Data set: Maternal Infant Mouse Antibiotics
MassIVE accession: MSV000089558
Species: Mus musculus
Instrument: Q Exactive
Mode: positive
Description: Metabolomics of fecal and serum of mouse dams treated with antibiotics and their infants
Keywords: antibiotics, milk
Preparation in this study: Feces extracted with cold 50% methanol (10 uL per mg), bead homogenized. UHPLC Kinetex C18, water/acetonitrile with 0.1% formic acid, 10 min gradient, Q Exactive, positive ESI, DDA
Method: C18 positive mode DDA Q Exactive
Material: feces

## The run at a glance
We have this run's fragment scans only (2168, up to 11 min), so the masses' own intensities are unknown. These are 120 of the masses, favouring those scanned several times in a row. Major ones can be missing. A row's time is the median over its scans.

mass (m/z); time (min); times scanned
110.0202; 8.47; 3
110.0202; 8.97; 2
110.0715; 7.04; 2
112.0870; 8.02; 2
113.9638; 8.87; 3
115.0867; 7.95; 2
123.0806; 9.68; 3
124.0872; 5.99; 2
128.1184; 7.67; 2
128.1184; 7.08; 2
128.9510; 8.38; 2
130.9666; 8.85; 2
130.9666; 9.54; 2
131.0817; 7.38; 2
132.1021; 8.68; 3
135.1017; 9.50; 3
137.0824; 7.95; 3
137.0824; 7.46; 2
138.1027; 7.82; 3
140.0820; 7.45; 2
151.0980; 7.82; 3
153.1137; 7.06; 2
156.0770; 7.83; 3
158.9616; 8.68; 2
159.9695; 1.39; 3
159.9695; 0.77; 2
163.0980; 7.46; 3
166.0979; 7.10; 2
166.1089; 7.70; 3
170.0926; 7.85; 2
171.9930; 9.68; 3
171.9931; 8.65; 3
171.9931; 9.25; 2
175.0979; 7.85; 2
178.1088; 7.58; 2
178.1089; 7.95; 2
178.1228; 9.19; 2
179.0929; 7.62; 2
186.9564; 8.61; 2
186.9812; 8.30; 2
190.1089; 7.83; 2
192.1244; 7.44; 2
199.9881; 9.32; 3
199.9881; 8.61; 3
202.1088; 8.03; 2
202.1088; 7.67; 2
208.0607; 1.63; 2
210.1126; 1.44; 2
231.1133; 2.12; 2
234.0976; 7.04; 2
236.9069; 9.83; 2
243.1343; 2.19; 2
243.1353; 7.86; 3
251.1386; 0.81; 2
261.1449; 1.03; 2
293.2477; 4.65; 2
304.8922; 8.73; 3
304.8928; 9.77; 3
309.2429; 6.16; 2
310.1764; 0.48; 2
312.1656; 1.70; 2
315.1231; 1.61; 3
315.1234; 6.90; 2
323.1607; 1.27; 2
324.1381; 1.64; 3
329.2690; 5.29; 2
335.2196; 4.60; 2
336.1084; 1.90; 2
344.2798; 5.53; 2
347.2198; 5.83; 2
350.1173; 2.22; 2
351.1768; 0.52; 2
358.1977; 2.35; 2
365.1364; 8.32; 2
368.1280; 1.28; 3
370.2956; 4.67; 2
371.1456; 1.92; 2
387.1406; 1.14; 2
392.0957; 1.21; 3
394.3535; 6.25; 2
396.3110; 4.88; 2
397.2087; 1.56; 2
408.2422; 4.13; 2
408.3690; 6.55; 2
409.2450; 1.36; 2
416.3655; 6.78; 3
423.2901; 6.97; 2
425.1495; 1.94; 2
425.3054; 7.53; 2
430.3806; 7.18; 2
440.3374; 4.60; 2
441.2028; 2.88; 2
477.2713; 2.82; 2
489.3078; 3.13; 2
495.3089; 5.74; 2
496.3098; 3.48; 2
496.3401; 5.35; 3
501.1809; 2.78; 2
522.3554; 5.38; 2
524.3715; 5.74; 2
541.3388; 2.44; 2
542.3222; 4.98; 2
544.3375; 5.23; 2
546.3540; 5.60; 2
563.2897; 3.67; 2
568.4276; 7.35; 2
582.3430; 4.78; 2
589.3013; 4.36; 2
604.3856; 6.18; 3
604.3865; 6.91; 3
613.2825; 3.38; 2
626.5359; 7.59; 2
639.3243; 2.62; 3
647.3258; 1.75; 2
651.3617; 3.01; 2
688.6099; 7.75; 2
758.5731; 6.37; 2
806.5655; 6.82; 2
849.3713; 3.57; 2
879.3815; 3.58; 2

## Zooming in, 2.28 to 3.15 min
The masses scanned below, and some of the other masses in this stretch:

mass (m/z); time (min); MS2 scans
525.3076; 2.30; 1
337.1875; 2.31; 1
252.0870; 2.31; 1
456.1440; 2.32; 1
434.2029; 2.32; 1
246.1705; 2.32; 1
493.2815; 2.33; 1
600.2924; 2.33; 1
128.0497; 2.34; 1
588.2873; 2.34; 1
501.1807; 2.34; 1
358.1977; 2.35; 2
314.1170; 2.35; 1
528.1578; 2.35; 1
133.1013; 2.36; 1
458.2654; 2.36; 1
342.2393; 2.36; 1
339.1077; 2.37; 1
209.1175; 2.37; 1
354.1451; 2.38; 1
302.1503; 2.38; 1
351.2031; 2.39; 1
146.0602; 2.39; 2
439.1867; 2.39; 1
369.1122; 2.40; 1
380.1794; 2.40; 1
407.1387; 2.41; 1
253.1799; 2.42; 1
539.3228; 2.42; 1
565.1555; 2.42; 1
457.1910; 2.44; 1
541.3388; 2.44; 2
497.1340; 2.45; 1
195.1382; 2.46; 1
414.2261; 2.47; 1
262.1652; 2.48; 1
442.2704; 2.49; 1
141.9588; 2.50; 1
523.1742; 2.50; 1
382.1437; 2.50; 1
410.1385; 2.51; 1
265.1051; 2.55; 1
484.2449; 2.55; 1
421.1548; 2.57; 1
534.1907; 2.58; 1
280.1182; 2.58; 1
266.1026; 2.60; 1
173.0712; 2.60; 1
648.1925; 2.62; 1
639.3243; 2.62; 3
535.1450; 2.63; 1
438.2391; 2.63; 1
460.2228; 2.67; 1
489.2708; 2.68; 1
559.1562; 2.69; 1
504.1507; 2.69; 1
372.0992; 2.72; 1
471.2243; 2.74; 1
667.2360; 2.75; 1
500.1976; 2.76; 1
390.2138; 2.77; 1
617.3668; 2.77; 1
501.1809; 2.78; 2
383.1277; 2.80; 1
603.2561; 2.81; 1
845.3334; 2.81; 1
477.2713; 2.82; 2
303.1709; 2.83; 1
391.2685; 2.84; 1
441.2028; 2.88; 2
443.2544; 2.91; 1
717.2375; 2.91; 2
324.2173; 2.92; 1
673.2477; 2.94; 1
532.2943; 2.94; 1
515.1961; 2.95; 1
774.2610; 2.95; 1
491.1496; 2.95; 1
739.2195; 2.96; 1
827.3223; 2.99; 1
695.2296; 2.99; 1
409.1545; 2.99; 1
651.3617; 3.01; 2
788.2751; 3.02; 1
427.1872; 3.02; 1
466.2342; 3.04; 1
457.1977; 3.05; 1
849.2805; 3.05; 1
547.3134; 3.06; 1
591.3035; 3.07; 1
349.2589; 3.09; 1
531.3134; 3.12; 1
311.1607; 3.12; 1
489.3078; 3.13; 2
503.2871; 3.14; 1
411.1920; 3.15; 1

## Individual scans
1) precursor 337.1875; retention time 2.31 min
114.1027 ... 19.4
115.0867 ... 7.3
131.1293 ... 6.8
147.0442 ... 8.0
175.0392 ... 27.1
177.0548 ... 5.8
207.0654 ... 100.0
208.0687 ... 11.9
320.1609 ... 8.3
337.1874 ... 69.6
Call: [M+H]+ of C16H24N4O4; best candidate, uncertain: Sinapoylagmatine, COc1cc(C=CC(=O)NCCCCN=C(N)N)cc(OC)c1O. Confidence 0.64.
Candidates for C16H24N4O4 [M+H]+, with the chance of each:
  Sinapoylagmatine, COc1cc(C=CC(=O)NCCCCN=C(N)N)cc(OC)c1O, p=64%
  other, p=36%
Peaks:
  114.1027: C5H12N3+
  115.0867: C5H11N2O+
  131.1293: C5H15N4+
  147.0442: C9H7O2+ loss of C7H18N4O2
  175.0392: C10H7O3+ loss of C6H18N4O
  177.0548: C10H9O3+ loss of C6H16N4O
  207.0654: C11H11O4+ loss of C5H14N4
  320.1609: C16H22N3O4+ loss of NH3
  337.1874: precursor

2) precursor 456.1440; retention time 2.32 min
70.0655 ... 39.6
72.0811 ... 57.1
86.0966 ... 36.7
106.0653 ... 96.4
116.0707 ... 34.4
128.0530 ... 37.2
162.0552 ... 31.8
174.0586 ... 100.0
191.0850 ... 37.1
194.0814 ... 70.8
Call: Tentative formulas, best first: C19H26N3O8S+, score 0.73. Top candidate: [M+H]+ of C19H25N3O8S. Under C19H26N3O8S+: fragments: 194.0814 C10H12NO3+, 174.0586 C7H12NO2S+, 162.0552 C9H8NO2+, 128.0530 C6H10NS+, 116.0707 C5H10NO2+, 106.0653 C7H8N+, 86.0966 C5H12N+, 72.0811 C4H10N+, 70.0655 C4H8N+.

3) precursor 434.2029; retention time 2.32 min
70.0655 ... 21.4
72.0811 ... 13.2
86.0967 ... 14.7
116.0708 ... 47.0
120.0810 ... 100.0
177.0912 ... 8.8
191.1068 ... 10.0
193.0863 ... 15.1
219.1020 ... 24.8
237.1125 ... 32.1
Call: Ion formula C19H32NO10+; adduct and structure open. A better scan would help confirm this. Confidence 0.94.
Peaks:
  177.0912: C11H13O2+
  191.1068: C12H15O2+
  193.0863: C11H13O3+
  219.1020: C13H15O3+
  237.1125: C13H17O4+ loss of C6H15NO6

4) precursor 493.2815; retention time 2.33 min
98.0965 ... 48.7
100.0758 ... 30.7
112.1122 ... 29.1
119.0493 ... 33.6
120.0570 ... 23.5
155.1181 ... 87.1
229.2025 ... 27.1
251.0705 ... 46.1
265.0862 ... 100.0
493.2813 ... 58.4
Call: [M+H]+ of C28H36N4O4; a weak lead is O=C1C2c3cc(ccc3OC2c2ccc(O)cc2)C2CC(O)=NCCCN1CCCCNCCCN2 or something close to it. Confidence 0.51.
Candidates for C28H36N4O4 [M+H]+, with the chance of each:
  O=C1C2c3cc(ccc3OC2c2ccc(O)cc2)C2CC(O)=NCCCN1CCCCNCCCN2, p=35%
  O=C1CC2NCCCNCCCCN(CCCN1)C(=O)C=Cc1ccc(O)c(c1)Oc1ccc2cc1, p=12%
  O=C1CC2NCCCNCCCCN(CCCN1)C(=O)C1c3c(cccc32)OC1c1ccc(O)cc1, p=11%
  O=C1CC2NCCCCNCCCN(CCCN1)C(=O)C1c3cc2ccc3OC1c1ccc(O)cc1, p=6%
  other, p=36%
Peaks:
  98.0965: C6H12N+
  100.0758: C5H10NO+
  112.1122: C7H14N+
  119.0493: C8H7O+
  120.0570: C8H8O+•
  155.1181: C8H15N2O+
  229.2025: C11H25N4O+
  251.0705: C16H11O3+
  265.0862: C17H13O3+
  493.2813: precursor

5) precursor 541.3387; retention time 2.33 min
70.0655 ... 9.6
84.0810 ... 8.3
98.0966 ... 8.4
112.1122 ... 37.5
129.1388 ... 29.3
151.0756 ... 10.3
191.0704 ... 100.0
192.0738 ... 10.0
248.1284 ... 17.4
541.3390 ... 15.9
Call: Likely formula C30H44N4O5 ([M+H]+, ion C30H45N4O5+). Confidence 0.90.
Peaks:
  70.0655: C4H8N+
  84.0810: C5H10N+
  98.0966: C6H12N+
  112.1122: C7H14N+
  129.1388: C7H17N2+
  151.0756: C9H11O2+
  191.0704: C11H11O3+
  248.1284: C14H18NO3+
  541.3390: precursor

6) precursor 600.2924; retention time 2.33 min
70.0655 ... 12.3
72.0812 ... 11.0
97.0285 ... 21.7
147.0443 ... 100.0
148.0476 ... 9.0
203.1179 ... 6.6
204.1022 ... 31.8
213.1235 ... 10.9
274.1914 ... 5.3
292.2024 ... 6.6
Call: Best ion formula, uncertain: C31H42N3O9+. Confidence 0.74.
Peaks:
  70.0655: C4H8N+
  72.0812: C4H10N+
  97.0285: C5H5O2+
  147.0443: C9H7O2+
  203.1179: C12H15N2O+
  204.1022: C12H14NO2+
  213.1235: C10H17N2O3+
  274.1914: C16H24N3O+
  292.2024: C16H26N3O2+

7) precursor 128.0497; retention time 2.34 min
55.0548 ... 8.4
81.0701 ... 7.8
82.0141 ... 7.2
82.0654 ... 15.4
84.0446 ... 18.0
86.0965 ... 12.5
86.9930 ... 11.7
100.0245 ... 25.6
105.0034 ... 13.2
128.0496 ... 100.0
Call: Best ion formula, uncertain: C9H6N+. Another ion of the same compound would help confirm this.

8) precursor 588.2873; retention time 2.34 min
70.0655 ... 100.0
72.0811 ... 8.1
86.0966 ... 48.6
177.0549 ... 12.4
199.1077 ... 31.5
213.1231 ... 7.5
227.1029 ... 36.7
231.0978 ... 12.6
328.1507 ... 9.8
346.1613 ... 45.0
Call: [M+H]+ of C25H41N5O11; a weak lead is CC(C)CC(N)C(=O)N1CCCC1C(=O)NC(CCC(=O)O)C(=O)NC(C(=O)NC(CCC(=O)O)C(=O)O)C(C)O or something close to it. Confidence 0.52.
Peaks:
  70.0655: C4H8N+
  72.0811: C4H10N+
  86.0966: C5H12N+
  177.0549: C10H9O3+
  199.1077: C9H15N2O3+
  213.1231: C10H17N2O3+
  227.1029: C10H15N2O4+
  231.0978: C9H15N2O5+
  328.1507: C14H22N3O6+
  346.1613: C14H24N3O7+

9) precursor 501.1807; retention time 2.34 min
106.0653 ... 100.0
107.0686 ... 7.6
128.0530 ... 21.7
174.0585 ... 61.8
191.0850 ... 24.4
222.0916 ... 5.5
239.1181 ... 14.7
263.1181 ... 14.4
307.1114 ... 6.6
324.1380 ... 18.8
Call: Tentative formulas, best first: C24H29N4O6S+, score 0.34. By mass alone: 106.0653 C7H8N+.

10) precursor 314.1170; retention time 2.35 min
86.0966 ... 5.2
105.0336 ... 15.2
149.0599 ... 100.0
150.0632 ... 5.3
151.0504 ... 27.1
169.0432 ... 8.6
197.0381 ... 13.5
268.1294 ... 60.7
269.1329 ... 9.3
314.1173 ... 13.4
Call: Tentative formulas, best first: C13H20N3O4S+, score 0.70. Top candidate: [M+H]+ of C13H19N3O4S. Under C13H20N3O4S+: assigned ions: 268.1294 C12H18N3O4+, 197.0381 C8H9N2O2S+, 169.0432 C7H9N2OS+, 151.0504 C7H7N2O2+, 149.0599 C9H9O2+, 105.0336 C7H5O+, 86.0966 C5H12N+.

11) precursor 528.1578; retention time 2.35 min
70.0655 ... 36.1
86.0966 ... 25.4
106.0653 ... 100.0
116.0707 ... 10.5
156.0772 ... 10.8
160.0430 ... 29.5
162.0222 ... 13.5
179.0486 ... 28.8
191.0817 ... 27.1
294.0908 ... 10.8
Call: By mass alone: 156.0772 C6H10N3O2+, 116.0707 C5H10NO2+, 106.0653 C7H8N+, 86.0966 C5H12N+, 70.0655 C4H8N+. Often a marker: 70.0655 (proline immonium); isomers are possible.

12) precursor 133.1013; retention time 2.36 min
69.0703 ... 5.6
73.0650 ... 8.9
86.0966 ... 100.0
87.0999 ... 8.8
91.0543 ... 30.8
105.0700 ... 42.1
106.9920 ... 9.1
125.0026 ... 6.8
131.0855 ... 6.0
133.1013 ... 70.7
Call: Losses from the precursor: C2H4 to 105.0700, C3H6 to 91.0543. By mass alone: 131.0855 C10H11+, 105.0700 C8H9+, 91.0543 C7H7+. Often a marker: 91.0543 (benzyl or tropylium); isomers are possible.

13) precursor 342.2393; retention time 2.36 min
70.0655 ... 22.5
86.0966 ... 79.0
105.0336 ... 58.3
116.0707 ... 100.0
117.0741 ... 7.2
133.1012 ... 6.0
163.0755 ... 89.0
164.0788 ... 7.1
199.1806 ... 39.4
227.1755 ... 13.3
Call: [M+H]+ of C17H31N3O4; a weak lead is Ile-Ile-Pro, CCC(C)C(N)C(=O)NC(C(=O)N1CCCC1C(=O)O)C(C)CC or something close to it. Confidence 0.52.
Candidates for C17H31N3O4 [M+H]+, with the chance of each:
  Ile-Ile-Pro, CCC(C)C(N)C(=O)NC(C(=O)N1CCCC1C(=O)O)C(C)CC, p=7%
  Ile-Leu-Pro, CCC(C)C(N)C(=O)NC(CC(C)C)C(=O)N1CCCC1C(=O)O, p=4%
  other, p=89%
Peaks:
  70.0655: C4H8N+
  86.0966: C5H12N+
  105.0336: C7H5O+
  116.0707: C5H10NO2+
  133.1012: C10H13+
  163.0755: C10H11O2+
  199.1806: C11H23N2O+ loss of C6H9NO3
  227.1755: C12H23N2O2+ loss of C5H9NO2

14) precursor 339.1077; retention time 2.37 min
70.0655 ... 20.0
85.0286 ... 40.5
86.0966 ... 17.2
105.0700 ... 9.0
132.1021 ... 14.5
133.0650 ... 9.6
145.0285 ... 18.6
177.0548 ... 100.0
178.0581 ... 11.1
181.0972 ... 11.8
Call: Losses from the precursor: C6H10O5 to 177.0548. By mass alone: 132.1021 C6H14NO2+, 105.0700 C8H9+, 86.0966 C5H12N+, 85.0286 C4H5O2+, 70.0655 C4H8N+. Often a marker: 86.0966 (leucine or isoleucine immonium), 70.0655 (proline immonium); isomers are possible.

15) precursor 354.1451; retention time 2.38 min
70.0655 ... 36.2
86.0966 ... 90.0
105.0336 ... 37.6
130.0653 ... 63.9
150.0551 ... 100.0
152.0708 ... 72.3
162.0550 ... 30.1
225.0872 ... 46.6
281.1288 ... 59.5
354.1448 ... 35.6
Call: Likely formula C19H19N3O4 ([M+H]+, ion C19H20N3O4+). Confidence 0.74.
Candidates for C19H19N3O4 [M+H]+, with the chance of each:
  Cc1ncc(CO)c(C2NC(C(=O)O)Cc3c2[nH]c2ccccc32)c1O, p=36%
  Cc1ncc(CO)c(C=NC(Cc2c[nH]c3ccccc23)C(=O)O)c1O, p=9%
  O=C(O)C1=CC(=CC=NC(Cc2c[nH]c3ccccc23)C(=O)O)CCN1, p=7%
  other, p=48%
Peaks:
  70.0655: C4H8N+
  86.0966: C5H12N+
  105.0336: C7H5O+
  130.0653: C9H8N+
  150.0551: C8H8NO2+
  152.0708: C8H10NO2+
  162.0550: C9H8NO2+ loss of C10H12N2O2
  225.0872: C10H13N2O4+ loss of C9H7N
  281.1288: C17H17N2O2+ loss of C2H3NO2
  354.1448: precursor

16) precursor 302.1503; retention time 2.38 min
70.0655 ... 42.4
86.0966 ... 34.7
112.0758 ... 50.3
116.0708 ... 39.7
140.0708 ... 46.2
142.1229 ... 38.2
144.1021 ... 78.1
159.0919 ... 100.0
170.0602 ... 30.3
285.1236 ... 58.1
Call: [M+H]+ of C16H19N3O3; probably trp-pro, NC(Cc1c[nH]c2ccccc12)C(=O)N1CCCC1C(=O)O or a near isomer. Confidence 0.77. Likely class: Carboxylic acids and derivatives.
Peaks:
  70.0655: C4H8N+
  86.0966: C5H12N+
  112.0758: C6H10NO+ loss of C10H10N2O2
  116.0708: C5H10NO2+ loss of C11H10N2O
  140.0708: C7H10NO2+ loss of C9H10N2O
  142.1229: C8H16NO+ loss of C8H4N2O2
  144.1021: C7H14NO2+ loss of C9H6N2O
  159.0919: C10H11N2+ loss of C6H9NO3
  170.0602: C11H8NO+ loss of C5H12N2O2
  285.1236: C16H17N2O3+ loss of NH3

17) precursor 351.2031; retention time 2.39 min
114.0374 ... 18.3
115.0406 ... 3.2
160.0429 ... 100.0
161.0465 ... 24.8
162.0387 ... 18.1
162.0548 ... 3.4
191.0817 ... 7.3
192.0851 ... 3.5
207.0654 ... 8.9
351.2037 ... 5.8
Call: Ion formula C17H27N4O4+; adduct and structure open. A better scan would help confirm this. Much of the strong signal is not assigned to this ion.

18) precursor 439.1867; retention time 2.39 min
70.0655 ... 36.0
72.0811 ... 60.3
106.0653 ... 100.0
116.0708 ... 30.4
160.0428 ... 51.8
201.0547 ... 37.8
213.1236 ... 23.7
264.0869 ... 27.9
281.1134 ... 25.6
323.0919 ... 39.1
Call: Likely formula C24H26N2O6 ([M+H]+, ion C24H27N2O6+). A better scan would help confirm this. Confidence 0.81.
Peaks:
  70.0655: C4H8N+
  72.0811: C4H10N+
  106.0653: C7H8N+
  116.0708: C5H10NO2+
  201.0547: C12H9O3+
  213.1236: C10H17N2O3+
  264.0869: C13H14NO5+ loss of C11H13NO
  281.1134: C13H17N2O5+ loss of C11H10O
  323.0919: C19H15O5+ loss of C5H12N2O

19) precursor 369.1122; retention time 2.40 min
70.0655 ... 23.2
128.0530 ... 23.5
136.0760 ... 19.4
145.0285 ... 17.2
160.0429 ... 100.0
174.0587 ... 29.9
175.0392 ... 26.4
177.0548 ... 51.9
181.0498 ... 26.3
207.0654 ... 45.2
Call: Likely formula C16H20N2O6S ([M+H]+, ion C16H21N2O6S+). Confidence 0.74.
Candidates for C16H20N2O6S [M+H]+, with the chance of each:
  Penicilloic V Acid, CC1(C)SC(C(NC(=O)COc2ccccc2)C(=O)O)NC1C(=O)O, p=39%
  CC1(C)SC(C(NC(=O)C(O)c2ccccc2)C(=O)O)NC1C(=O)O, p=4%
  other, p=57%
Peaks:
  70.0655: C4H8N+
  128.0530: C6H10NS+
  136.0760: C8H10NO+
  145.0285: C9H5O2+
  160.0429: C6H10NO2S+
  174.0587: C7H12NO2S+ loss of C9H9NO4
  175.0392: C10H7O3+ loss of C6H14N2O3S
  177.0548: C10H9O3+ loss of C6H12N2O3S
  181.0498: C9H9O4+ loss of C7H12N2O2S
  207.0654: C11H11O4+ loss of C5H10N2O2S

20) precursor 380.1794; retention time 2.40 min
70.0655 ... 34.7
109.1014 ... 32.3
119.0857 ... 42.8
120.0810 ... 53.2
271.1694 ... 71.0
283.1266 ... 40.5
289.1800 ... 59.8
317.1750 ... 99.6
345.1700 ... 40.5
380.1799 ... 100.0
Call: Likely formula C16H27N3O6 ([M+Na]+, ion C16H27N3NaO6+). A better scan would help confirm this. Confidence 0.92.
Peaks:
  70.0655: C4H8N+
  109.1014: C8H13+
  119.0857: C9H11+
  120.0810: C8H10N+
  283.1266: C11H20N2NaO5+ loss of C5H7NO
  380.1799: precursor

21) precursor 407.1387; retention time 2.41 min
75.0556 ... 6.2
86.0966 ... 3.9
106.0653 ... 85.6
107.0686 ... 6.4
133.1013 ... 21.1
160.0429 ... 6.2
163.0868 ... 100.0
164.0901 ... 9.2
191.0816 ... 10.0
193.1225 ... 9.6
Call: [M+H]+ of C18H22N4O5S; a weak lead is CNC(=O)NC(C(=O)NC1C(=O)N2C1SC(C)(C)C2C(=O)O)c1ccccc1 or something close to it. Confidence 0.52. Likely class: Peptidomimetics.
Peaks:
  75.0556: C2H7N2O+
  106.0653: C7H8N+
  133.1013: C10H13+
  160.0429: C6H10NO2S+
  163.0868: C9H11N2O+
  191.0816: C10H11N2O2+
  193.1225: C12H17O2+

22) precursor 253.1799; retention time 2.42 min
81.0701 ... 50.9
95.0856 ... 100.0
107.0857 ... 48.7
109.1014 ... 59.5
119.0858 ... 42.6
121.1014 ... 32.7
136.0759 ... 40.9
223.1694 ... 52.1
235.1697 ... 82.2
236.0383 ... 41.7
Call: Likely formula C15H24O3 ([M+H]+, ion C15H25O3+). Confidence 0.84.
Peaks:
  81.0701: C6H9+ loss of C9H16O3
  95.0856: C7H11+ loss of C8H14O3
  107.0857: C8H11+ loss of C7H14O3
  109.1014: C8H13+ loss of C7H12O3
  119.0858: C9H11+ loss of C6H14O3
  121.1014: C9H13+ loss of C6H12O3
  223.1694: C14H23O2+ loss of CH2O
  235.1697: C15H23O2+ loss of H2O

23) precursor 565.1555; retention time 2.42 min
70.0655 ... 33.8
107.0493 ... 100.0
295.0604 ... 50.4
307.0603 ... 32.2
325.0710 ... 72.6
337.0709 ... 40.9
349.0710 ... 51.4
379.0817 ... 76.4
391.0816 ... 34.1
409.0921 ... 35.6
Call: By mass alone: 107.0493 C7H7O+, 70.0655 C4H8N+. Often a marker: 70.0655 (proline immonium); isomers are possible.

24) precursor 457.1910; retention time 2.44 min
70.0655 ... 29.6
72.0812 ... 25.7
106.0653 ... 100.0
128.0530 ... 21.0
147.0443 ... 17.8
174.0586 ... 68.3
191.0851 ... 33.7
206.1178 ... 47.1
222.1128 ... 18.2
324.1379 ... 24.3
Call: Tentative formulas, best first: C23H29N4O4S+, score 0.64. Top candidate: [M+H]+ of C23H28N4O4S. Under C23H29N4O4S+: peaks explained: 324.1379 C15H22N3O3S+, 222.1128 C12H16NO3+, 206.1178 C12H16NO2+, 174.0586 C7H12NO2S+, 147.0443 C9H7O2+, 128.0530 C6H10NS+, 106.0653 C7H8N+, 72.0812 C4H10N+, 70.0655 C4H8N+.

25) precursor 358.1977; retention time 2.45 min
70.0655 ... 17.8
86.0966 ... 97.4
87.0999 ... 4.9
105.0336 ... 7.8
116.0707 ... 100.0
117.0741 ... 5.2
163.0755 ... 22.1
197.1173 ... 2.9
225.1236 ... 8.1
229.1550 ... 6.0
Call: Appears at about the same time as scan 20, and the two masses fit one molecule, C16H27N3O6, as [M+Na]+ there and [M+H]+ here. [M+H]+ of C16H27N3O6; a weak lead is Ile-Glu-Pro, CCC(C)C(N)C(=O)NC(CCC(=O)O)C(=O)N1CCCC1C(=O)O or something close to it. Confidence 0.51. Likely class: Carboxylic acids and derivatives.
Peaks:
  70.0655: C4H8N+
  86.0966: C5H12N+
  105.0336: C7H5O+
  116.0707: C5H10NO2+
  163.0755: C10H11O2+ loss of C6H17N3O4
  225.1236: C11H17N2O3+ loss of C5H11NO3
  229.1550: C11H21N2O3+ loss of C5H7NO3

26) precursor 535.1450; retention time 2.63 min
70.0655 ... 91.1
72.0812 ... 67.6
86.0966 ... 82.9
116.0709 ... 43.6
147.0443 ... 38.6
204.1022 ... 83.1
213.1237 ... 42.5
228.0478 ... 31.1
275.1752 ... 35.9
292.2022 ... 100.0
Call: By mass alone: 116.0709 C5H10NO2+, 86.0966 C5H12N+, 72.0812 C4H10N+, 70.0655 C4H8N+. Often a marker: 86.0966 (leucine or isoleucine immonium), 70.0655 (proline immonium); isomers are possible.

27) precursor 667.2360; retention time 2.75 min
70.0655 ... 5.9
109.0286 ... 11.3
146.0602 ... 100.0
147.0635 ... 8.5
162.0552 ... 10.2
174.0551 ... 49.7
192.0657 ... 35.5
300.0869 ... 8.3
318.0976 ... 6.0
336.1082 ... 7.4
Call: Tentative formulas, best first: C30H39N2O15+, score 0.25. By mass alone: 109.0286 C6H5O2+, 70.0655 C4H8N+.

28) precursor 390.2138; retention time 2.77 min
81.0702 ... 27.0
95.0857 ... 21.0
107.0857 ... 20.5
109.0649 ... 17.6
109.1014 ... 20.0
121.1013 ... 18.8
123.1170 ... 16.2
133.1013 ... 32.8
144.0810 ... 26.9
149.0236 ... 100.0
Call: By mass alone: 144.0810 C10H10N+, 133.1013 C10H13+, 123.1170 C9H15+, 121.1013 C9H13+, 109.1014 C8H13+, 109.0649 C7H9O+, 107.0857 C8H11+, 95.0857 C7H11+, 81.0702 C6H9+.

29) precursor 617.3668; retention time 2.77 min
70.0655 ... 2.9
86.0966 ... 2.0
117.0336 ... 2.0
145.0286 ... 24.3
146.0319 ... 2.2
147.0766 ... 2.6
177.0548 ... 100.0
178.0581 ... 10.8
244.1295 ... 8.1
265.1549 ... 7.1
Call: Ion formula C31H49N6O7+; adduct and structure open. A better scan would help confirm this. Confidence 0.97.
Peaks:
  145.0286: C9H5O2+
  177.0548: C10H9O3+
  244.1295: C10H18N3O4+
  265.1549: C14H21N2O3+

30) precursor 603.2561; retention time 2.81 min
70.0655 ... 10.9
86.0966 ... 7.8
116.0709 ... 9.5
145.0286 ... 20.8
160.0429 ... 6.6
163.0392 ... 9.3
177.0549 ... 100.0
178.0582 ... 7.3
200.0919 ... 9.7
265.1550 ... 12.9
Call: Ion formula C30H39N2O11+; adduct and structure open. A better scan would help confirm this. Confidence 0.96.
Peaks:
  70.0655: C4H8N+
  86.0966: C5H12N+
  116.0709: C5H10NO2+
  145.0286: C9H5O2+
  163.0392: C9H7O3+
  177.0549: C10H9O3+
  200.0919: C9H14NO4+
  265.1550: C14H21N2O3+

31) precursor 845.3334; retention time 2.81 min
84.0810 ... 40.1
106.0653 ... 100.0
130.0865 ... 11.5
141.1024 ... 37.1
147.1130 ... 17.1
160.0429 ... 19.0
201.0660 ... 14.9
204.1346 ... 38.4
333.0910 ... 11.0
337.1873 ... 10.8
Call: By mass alone: 147.1130 C6H15N2O2+, 141.1024 C7H13N2O+, 130.0865 C6H12NO2+, 106.0653 C7H8N+, 84.0810 C5H10N+. Often a marker: 84.0810 (lysine or pipecolate immonium); isomers are possible.

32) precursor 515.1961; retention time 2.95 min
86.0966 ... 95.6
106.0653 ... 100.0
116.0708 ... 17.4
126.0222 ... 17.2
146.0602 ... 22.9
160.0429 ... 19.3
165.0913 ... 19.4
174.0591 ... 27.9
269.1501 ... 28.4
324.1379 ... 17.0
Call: Tentative formulas, best first: C25H31N4O6S+, score 0.24. By mass alone: 165.0913 C10H13O2+, 116.0708 C5H10NO2+, 106.0653 C7H8N+, 86.0966 C5H12N+. Often a marker: 86.0966 (leucine or isoleucine immonium); isomers are possible.

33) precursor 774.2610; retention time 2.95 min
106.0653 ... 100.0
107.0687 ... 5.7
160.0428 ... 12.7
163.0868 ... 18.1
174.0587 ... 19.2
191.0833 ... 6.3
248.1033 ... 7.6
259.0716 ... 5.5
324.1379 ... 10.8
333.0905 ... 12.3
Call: Best ion formula, uncertain: C34H44N7O10S2+. Confidence 0.69.
Candidates for C34H43N7O10S2 [M+H]+, with the chance of each:
  CC1(C)SC(C(NC(=O)C(N)c2ccccc2)C(=O)NC(C(=O)NC(C(=O)NCC(=O)O)C2NC(C(=O)O)C(C)(C)S2)c2ccccc2)NC1C(=O)O (in silico), p=5%
  CC1(C)SC(C(NC(=O)C(N)c2ccccc2)C(=O)NC(C(=O)NC(C(=O)O)C2NC(C(=O)NCC(=O)O)C(C)(C)S2)c2ccccc2)NC1C(=O)O (in silico), p=5%
  other, p=90%
Peaks:
  106.0653: C7H8N+
  160.0428: C6H10NO2S+
  163.0868: C9H11N2O+
  174.0587: C7H12NO2S+
  248.1033: C12H14N3O3+

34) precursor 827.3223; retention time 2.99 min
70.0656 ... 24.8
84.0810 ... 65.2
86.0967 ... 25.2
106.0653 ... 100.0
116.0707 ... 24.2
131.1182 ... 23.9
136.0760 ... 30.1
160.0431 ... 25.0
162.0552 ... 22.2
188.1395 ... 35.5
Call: By mass alone: 136.0760 C8H10NO+, 131.1182 C6H15N2O+, 116.0707 C5H10NO2+, 106.0653 C7H8N+, 86.0967 C5H12N+, 84.0810 C5H10N+, 70.0656 C4H8N+. Often a marker: 136.0760 (tyrosine immonium), 86.0967 (leucine or isoleucine immonium), 84.0810 (lysine or pipecolate immonium); isomers are possible.

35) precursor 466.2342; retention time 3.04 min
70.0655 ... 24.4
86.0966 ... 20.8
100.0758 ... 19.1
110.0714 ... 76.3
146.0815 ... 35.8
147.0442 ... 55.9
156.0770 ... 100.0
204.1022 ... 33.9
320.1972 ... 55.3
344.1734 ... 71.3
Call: Likely formula C26H31N3O5 ([M+H]+, ion C26H32N3O5+). Confidence 0.80.
Candidates for C26H31N3O5 [M+H]+, with the chance of each:
  O=C(CC1CC2c3cc(NC(=O)Nc4ccccc4)ccc3OC2C(CO)O1)NC1CCCC1, p=17%
  other, p=83%
Peaks:
  70.0655: C4H8N+
  86.0966: C5H12N+
  100.0758: C5H10NO+
  110.0714: C5H8N3+
  146.0815: C6H12NO3+
  147.0442: C9H7O2+
  156.0770: C6H10N3O2+
  204.1022: C12H14NO2+
  320.1972: C17H26N3O3+ loss of C9H6O2
  344.1734: C19H24N2O4+•

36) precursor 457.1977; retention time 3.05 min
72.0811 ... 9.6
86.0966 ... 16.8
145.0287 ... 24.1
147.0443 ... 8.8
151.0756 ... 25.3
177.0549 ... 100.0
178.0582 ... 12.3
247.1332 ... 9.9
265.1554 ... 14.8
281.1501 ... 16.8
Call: Likely formula C24H28N2O7 ([M+H]+, ion C24H29N2O7+). A better scan would help confirm this. Confidence 0.92.
Peaks:
  72.0811: C4H10N+
  86.0966: C5H12N+
  145.0287: C9H5O2+
  147.0443: C9H7O2+
  151.0756: C9H11O2+
  177.0549: C10H9O3+
  247.1332: C15H19O3+
  265.1554: C14H21N2O3+ loss of C10H8O4
  281.1501: C14H21N2O4+ loss of C10H8O3

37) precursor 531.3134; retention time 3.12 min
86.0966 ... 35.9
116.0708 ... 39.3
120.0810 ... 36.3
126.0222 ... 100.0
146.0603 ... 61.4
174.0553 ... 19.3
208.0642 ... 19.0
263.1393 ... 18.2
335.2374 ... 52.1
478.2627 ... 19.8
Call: By mass alone: 120.0810 C8H10N+, 116.0708 C5H10NO2+, 86.0966 C5H12N+. Often a marker: 120.0810 (phenylalanine immonium), 86.0966 (leucine or isoleucine immonium); isomers are possible.

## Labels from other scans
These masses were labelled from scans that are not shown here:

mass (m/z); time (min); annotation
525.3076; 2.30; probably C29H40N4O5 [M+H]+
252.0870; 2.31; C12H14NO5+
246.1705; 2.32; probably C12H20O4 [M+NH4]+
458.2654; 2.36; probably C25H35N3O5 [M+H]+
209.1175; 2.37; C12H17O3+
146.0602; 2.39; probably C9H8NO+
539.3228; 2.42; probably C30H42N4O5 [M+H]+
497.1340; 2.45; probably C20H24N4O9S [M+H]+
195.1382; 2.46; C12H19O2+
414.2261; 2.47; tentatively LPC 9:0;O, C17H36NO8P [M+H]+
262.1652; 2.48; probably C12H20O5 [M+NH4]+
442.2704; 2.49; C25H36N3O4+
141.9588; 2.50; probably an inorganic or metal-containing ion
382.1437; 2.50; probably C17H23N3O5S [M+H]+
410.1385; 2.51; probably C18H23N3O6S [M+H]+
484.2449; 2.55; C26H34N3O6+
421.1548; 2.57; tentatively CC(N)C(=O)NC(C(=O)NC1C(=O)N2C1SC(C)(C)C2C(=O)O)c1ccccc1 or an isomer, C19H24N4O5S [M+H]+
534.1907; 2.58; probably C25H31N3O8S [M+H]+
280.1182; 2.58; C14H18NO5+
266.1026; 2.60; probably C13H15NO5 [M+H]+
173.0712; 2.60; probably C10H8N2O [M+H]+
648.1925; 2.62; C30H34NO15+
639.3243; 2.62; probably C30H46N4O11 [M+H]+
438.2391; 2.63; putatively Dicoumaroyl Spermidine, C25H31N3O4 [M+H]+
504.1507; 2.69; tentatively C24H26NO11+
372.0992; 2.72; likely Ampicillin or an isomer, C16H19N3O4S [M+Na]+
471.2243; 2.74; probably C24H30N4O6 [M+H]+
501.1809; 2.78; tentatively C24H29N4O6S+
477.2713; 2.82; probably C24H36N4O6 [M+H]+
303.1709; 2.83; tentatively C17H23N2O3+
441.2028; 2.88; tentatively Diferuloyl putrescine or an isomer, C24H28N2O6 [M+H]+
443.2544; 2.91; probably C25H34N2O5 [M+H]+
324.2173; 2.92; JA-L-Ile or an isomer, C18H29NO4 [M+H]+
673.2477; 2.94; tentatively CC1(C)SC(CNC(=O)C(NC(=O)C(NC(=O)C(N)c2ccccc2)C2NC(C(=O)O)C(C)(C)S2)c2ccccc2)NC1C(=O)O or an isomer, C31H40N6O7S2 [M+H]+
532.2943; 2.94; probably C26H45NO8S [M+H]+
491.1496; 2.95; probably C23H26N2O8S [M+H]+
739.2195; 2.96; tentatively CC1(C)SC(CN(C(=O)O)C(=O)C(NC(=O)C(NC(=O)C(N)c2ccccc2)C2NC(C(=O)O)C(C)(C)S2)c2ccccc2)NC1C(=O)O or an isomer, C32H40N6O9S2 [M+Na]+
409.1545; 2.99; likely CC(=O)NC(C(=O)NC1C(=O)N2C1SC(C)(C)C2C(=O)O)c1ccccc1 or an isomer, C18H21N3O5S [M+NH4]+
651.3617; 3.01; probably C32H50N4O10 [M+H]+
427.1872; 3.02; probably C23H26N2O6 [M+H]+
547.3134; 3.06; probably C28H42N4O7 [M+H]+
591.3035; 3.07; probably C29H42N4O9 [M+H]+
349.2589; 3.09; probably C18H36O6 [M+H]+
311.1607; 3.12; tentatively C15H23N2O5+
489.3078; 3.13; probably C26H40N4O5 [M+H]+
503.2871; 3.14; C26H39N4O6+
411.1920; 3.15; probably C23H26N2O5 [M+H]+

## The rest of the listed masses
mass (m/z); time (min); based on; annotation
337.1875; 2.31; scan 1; tentatively Sinapoylagmatine, C16H24N4O4 [M+H]+
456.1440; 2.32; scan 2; unassigned
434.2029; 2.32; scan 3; probably C19H32NO10+
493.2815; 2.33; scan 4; tentatively O=C1C2c3cc(ccc3OC2c2ccc(O)cc2)C2CC(O)=NCCCN1CCCCNCCCN2 or an isomer, C28H36N4O4 [M+H]+
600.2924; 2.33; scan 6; tentatively C31H42N3O9+
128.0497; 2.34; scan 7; tentatively C9H6N+
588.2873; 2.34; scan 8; tentatively CC(C)CC(N)C(=O)N1CCCC1C(=O)NC(CCC(=O)O)C(=O)NC(C(=O)NC(CCC(=O)O)C(=O)O)C(C)O or an isomer, C25H41N5O11 [M+H]+
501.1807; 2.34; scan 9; unassigned
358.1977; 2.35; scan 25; tentatively Ile-Glu-Pro or an isomer, C16H27N3O6 [M+H]+
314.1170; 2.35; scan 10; unassigned
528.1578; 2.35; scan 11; unassigned
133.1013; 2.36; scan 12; unassigned
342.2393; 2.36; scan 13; tentatively Ile-Ile-Pro or an isomer, C17H31N3O4 [M+H]+
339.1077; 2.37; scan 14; unassigned
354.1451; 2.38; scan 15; probably C19H19N3O4 [M+H]+
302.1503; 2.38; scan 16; likely trp-pro or an isomer, C16H19N3O3 [M+H]+
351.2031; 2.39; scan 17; probably C17H27N4O4+ (the spectrum may be mixed)
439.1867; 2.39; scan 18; probably C24H26N2O6 [M+H]+
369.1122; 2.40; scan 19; probably C16H20N2O6S [M+H]+
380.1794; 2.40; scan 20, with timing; probably [M+Na]+ of the molecule that gives 358.1977 (tentatively Ile-Glu-Pro or an isomer)
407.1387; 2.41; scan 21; tentatively CNC(=O)NC(C(=O)NC1C(=O)N2C1SC(C)(C)C2C(=O)O)c1ccccc1 or an isomer, C18H22N4O5S [M+H]+
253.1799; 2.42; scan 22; probably C15H24O3 [M+H]+
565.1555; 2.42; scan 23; unassigned
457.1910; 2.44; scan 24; unassigned
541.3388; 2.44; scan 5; probably C30H44N4O5 [M+H]+
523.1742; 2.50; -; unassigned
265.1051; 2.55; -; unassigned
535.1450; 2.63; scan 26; unassigned
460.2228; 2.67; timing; probably [M+Na]+ of the molecule that gives 438.2391 (putatively Dicoumaroyl Spermidine)
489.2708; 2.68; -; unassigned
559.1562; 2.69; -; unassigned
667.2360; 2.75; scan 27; unassigned
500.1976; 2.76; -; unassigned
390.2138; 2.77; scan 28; unassigned
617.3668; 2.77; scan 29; probably C31H49N6O7+
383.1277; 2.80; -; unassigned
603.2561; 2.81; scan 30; probably C30H39N2O11+
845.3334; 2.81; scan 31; unassigned
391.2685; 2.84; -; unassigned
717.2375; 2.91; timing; probably [M+H]+ of the molecule that gives 739.2195 (C32H40N6O9S2)
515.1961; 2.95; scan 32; unassigned
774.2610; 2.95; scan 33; tentatively C34H44N7O10S2+
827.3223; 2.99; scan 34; unassigned
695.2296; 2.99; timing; probably [M+Na]+ of the molecule that gives 673.2477 (C31H40N6O7S2)
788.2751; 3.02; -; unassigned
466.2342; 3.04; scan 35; probably C26H31N3O5 [M+H]+
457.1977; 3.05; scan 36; probably C24H28N2O7 [M+H]+
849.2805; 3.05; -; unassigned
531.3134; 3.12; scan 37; unassigned

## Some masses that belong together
- At 2.35 min, 2 masses probably come from one molecule, tentatively Ile-Glu-Pro or an isomer (C16H27N3O6): 358.1977 [M+H]+ and 380.1794 [M+Na]+.
- At 2.63 min, 2 masses probably come from one molecule, putatively Dicoumaroyl Spermidine (C25H31N3O4): 438.2391 [M+H]+ and 460.2228 [M+Na]+.
- At 2.94 min, 2 masses probably come from one molecule, tentatively CC1(C)SC(CNC(=O)C(NC(=O)C(NC(=O)C(N)c2ccccc2)C2NC(C(=O)O)C(C)(C)S2)c2ccccc2)NC1C(=O)O or an isomer (C31H40N6O7S2): 673.2477 [M+H]+ and 695.2296 [M+Na]+.
- At 2.96 min, 2 masses probably come from one molecule, tentatively CC1(C)SC(CN(C(=O)O)C(=O)C(NC(=O)C(NC(=O)C(N)c2ccccc2)C2NC(C(=O)O)C(C)(C)S2)c2ccccc2)NC1C(=O)O or an isomer (C32H40N6O9S2): 739.2195 [M+Na]+ and 717.2375 [M+H]+.